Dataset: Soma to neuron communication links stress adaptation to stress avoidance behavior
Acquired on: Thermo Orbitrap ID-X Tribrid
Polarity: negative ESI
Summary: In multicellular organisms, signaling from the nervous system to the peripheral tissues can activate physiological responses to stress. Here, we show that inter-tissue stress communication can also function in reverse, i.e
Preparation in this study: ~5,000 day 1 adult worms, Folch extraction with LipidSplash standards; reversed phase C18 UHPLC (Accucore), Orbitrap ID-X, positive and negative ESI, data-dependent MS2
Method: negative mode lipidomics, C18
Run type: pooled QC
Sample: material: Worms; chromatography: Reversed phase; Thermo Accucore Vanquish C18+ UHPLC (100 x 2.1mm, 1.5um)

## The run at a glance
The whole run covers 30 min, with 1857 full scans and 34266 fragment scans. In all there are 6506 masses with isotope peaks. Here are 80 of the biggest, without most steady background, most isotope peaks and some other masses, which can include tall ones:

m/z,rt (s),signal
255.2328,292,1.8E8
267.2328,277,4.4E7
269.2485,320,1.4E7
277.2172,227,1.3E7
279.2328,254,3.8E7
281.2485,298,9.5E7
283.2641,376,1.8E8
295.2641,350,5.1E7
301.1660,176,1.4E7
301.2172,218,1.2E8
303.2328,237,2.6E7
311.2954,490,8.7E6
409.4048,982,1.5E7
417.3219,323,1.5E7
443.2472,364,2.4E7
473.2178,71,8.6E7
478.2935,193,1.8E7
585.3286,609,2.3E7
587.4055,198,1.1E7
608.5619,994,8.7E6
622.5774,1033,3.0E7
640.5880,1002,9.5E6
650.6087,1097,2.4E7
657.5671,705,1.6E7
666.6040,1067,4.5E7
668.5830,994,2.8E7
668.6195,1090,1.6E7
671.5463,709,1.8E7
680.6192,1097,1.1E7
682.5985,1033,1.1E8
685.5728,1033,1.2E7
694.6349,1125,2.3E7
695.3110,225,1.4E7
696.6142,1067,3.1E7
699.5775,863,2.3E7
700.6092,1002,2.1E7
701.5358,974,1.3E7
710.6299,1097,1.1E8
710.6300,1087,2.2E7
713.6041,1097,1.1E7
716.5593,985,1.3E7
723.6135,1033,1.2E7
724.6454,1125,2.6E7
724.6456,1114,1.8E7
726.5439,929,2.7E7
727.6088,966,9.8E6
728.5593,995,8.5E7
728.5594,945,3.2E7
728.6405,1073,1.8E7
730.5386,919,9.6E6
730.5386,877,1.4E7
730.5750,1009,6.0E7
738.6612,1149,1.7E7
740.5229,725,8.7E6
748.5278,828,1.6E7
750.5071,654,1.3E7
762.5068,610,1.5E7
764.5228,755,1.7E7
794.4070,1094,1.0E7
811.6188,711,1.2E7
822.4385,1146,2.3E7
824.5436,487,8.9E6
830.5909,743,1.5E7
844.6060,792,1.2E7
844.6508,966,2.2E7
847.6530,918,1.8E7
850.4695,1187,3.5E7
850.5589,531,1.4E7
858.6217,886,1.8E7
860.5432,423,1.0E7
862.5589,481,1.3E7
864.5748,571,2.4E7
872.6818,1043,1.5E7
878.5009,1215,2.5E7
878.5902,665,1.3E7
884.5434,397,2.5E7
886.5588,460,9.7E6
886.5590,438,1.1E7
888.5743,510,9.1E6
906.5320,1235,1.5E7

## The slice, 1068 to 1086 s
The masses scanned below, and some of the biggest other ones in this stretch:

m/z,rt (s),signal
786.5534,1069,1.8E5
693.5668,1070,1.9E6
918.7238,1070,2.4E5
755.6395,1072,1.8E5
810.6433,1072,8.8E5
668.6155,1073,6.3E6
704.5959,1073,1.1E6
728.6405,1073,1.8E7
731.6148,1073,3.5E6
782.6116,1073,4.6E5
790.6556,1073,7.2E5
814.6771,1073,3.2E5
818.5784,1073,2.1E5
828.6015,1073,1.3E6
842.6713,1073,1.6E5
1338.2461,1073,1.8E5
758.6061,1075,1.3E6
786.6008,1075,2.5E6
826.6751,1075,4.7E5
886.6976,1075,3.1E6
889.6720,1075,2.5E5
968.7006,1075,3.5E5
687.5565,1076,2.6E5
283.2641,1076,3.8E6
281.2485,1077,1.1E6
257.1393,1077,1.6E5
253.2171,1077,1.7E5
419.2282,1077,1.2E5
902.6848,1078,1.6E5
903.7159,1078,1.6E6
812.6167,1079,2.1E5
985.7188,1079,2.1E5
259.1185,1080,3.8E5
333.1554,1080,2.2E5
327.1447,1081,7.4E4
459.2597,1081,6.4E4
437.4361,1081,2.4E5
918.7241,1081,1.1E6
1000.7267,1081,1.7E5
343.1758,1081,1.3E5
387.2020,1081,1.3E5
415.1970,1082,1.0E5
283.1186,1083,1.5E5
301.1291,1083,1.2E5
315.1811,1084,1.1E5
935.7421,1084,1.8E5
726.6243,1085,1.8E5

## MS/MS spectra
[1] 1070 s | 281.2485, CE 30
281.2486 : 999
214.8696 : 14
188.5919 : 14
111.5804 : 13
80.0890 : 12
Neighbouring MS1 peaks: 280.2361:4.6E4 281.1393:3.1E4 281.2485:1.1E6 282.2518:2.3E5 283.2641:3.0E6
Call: Ion formula probably C18H33O2-. This scan alone may not settle the call.

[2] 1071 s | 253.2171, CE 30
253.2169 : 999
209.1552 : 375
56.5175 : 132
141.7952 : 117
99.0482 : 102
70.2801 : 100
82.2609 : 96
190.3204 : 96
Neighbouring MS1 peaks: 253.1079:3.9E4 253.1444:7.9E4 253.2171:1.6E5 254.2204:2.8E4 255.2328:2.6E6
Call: Ion formula C16H29O2-; adduct and structure open. This scan alone may not settle the call.

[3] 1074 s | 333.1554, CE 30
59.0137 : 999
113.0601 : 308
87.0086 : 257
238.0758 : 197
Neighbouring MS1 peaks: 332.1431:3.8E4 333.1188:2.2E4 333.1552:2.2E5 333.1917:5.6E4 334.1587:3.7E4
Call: Ion formula C15H25O8-; adduct and structure open.
Peak assignments: 113.0601 C6H9O2-; 87.0086 C3H3O3-; 59.0137 C2H3O2-

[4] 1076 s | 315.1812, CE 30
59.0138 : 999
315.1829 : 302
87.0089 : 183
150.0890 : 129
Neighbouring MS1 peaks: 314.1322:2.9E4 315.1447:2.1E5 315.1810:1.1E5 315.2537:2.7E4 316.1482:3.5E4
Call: Ion formula C16H27O6-; adduct and structure open.
Peak assignments: 315.1829 precursor; 87.0089 C3H3O3-; 59.0138 C2H3O2-

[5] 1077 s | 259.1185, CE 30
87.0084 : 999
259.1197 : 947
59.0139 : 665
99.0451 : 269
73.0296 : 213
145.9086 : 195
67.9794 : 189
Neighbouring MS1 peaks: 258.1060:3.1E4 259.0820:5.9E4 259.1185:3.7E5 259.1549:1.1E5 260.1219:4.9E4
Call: Ion formula C12H19O6-; adduct and structure open.
Peak assignments: 259.1197 precursor; 99.0451 C5H7O2-; 87.0084 C3H3O3-; 73.0296 C3H5O2-; 59.0139 C2H3O2-

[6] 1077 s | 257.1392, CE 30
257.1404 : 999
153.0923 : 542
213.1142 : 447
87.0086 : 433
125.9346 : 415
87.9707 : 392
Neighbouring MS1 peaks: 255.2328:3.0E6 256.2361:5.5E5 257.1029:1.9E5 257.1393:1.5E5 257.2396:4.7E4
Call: Ion formula C13H21O5-; adduct and structure open.
Peak assignments: 257.1404 precursor; 213.1142 C11H17O4- (C2H4O lost); 153.0923 C9H13O2-; 87.0086 C3H3O3-

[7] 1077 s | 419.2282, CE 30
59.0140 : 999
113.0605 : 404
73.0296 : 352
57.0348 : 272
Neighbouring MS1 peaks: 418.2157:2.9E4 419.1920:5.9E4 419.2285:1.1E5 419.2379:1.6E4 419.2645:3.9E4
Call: Ion formula C20H35O9-; adduct and structure open.
Peak assignments: 113.0605 C6H9O2-; 73.0296 C3H5O2-; 59.0140 C2H3O2-; 57.0348 C3H5O-

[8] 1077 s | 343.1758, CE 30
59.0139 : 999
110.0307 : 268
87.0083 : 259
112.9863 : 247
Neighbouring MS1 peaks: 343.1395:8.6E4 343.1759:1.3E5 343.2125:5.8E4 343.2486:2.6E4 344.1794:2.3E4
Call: Ion formula C17H27O7-; adduct and structure open.
Peak assignments: 87.0083 C3H3O3-; 59.0139 C2H3O2-

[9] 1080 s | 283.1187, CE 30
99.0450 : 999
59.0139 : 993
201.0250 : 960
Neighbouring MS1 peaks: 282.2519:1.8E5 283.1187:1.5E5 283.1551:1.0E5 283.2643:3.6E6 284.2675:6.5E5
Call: Ion formula probably C14H19O6-. This scan alone may not settle the call. The spectrum may be mixed.
Peak assignments: 99.0450 C5H7O2-; 59.0139 C2H3O2-

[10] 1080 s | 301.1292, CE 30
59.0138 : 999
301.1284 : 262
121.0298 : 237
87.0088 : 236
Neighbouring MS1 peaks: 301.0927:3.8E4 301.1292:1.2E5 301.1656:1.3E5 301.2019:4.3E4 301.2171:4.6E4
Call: Ion formula probably C14H21O7-. The spectrum may be mixed.
Peak assignments: 301.1284 precursor; 121.0298 C7H5O2-; 87.0088 C3H3O3-; 59.0138 C2H3O2-

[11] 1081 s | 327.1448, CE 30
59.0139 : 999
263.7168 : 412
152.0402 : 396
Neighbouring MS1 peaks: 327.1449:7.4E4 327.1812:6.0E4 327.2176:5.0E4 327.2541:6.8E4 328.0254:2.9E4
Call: Ion formula probably C16H23O7-. This scan alone may not settle the call. The spectrum may be mixed.
Peak assignments: 59.0139 C2H3O2-

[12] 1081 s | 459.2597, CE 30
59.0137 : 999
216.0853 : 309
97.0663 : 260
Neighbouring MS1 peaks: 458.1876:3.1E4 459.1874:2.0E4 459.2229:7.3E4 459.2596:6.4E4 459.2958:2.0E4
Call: Ion formula probably C23H39O9-. This scan alone may not settle the call. The spectrum may be mixed.
Peak assignments: 97.0663 C6H9O-; 59.0137 C2H3O2-

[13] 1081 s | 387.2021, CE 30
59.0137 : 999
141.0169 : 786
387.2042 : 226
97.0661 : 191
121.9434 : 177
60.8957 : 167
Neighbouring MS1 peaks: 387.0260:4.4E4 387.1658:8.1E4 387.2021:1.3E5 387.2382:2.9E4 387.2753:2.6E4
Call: Ion formula probably C19H31O8-. This scan alone may not settle the call. The spectrum may be mixed.
Peak assignments: 387.2042 precursor; 97.0661 C6H9O-; 59.0137 C2H3O2-

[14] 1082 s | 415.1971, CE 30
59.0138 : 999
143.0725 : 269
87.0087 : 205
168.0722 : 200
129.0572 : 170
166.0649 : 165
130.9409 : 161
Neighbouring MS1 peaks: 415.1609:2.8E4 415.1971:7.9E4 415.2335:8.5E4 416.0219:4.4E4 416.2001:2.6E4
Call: Ion formula C20H31O9-; adduct and structure open. This scan alone may not settle the call. The spectrum may be mixed.
Peak assignments: 87.0087 C3H3O3-; 59.0138 C2H3O2-

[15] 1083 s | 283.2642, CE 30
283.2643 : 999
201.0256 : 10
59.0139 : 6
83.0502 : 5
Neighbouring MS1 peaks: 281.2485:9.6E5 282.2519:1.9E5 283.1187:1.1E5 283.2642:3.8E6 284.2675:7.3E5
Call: Ion formula probably C18H35O2-. May be an in-source fragment.
Peak assignments: 283.2643 precursor; 83.0502 C5H7O-; 59.0139 C2H3O2-

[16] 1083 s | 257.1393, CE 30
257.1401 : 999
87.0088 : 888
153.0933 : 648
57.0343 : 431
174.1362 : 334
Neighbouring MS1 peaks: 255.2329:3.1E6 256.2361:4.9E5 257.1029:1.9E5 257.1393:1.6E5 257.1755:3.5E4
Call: Ion formula probably C13H21O5-. The spectrum may be mixed.
Peak assignments: 257.1401 precursor; 87.0088 C3H3O3-; 57.0343 C3H5O-

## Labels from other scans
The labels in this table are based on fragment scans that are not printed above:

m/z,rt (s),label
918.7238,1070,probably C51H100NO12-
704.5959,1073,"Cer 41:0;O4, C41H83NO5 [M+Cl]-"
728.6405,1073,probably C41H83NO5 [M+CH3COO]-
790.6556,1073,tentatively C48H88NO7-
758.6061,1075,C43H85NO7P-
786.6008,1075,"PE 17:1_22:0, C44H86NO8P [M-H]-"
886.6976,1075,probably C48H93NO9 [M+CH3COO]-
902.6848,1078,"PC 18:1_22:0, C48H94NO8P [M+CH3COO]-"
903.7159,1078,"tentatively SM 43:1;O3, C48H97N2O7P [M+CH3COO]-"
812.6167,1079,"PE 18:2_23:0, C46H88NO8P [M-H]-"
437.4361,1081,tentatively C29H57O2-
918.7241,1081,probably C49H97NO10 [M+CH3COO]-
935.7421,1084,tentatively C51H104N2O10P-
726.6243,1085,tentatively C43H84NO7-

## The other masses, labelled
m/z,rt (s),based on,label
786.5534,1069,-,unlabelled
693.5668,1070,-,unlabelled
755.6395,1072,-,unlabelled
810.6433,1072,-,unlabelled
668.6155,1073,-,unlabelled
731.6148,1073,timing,probably [M+NO3]- of the molecule that gives 704.5959 (Cer 41:0;O4)
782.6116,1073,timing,probably [M+CF3COO]- of the molecule that gives 704.5959 (Cer 41:0;O4)
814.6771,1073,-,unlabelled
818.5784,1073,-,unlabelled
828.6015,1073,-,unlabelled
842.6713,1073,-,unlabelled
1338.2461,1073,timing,probably [2M-H]- of the molecule that gives 704.5959 (Cer 41:0;O4)
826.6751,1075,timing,probably [M-H]- of the molecule that gives 886.6976 (C48H93NO9)
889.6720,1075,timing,probably [M+NO3]- of the molecule that gives 886.6976 (C48H93NO9)
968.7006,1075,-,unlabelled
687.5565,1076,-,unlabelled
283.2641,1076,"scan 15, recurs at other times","tentatively C18H35O2- (perhaps background, or a peak's tail)"
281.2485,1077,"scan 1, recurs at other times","tentatively C18H33O2- (perhaps background, or a peak's tail)"
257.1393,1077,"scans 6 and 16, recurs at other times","C13H21O5- (perhaps background, or a peak's tail)"
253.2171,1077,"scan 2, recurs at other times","probably C16H29O2- (perhaps background, or a peak's tail)"
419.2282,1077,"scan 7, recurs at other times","C20H35O9- (perhaps background, or a peak's tail)"
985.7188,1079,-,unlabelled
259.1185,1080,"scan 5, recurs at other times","C12H19O6- (perhaps background, or a peak's tail)"
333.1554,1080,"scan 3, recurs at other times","C15H25O8- (perhaps background, or a peak's tail)"
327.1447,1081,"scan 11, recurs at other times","tentatively C16H23O7- (the spectrum may be mixed) (perhaps background, or a peak's tail)"
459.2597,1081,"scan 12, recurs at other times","tentatively C23H39O9- (the spectrum may be mixed) (perhaps background, or a peak's tail)"
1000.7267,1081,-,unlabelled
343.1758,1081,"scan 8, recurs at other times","C17H27O7- (perhaps background, or a peak's tail)"
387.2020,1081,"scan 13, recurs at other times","tentatively C19H31O8- (the spectrum may be mixed) (perhaps background, or a peak's tail)"
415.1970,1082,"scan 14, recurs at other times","probably C20H31O9- (the spectrum may be mixed) (perhaps background, or a peak's tail)"
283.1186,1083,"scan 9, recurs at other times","tentatively C14H19O6- (the spectrum may be mixed) (perhaps background, or a peak's tail)"
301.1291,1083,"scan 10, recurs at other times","tentatively C14H21O7- (the spectrum may be mixed) (perhaps background, or a peak's tail)"
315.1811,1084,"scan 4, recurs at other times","C16H27O6- (perhaps background, or a peak's tail)"

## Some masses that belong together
- At 1073 s, 4 masses probably come from one molecule, Cer 41:0;O4 (C41H83NO5): 704.5959 [M+Cl]-, 731.6148 [M+NO3]-, 782.6116 [M+CF3COO]- and 1338.2461 [2M-H]-.
- At 1075 s, 3 masses probably come from one molecule, C48H93NO9: 886.6976 [M+CH3COO]-, 826.6751 [M-H]- and 889.6720 [M+NO3]-.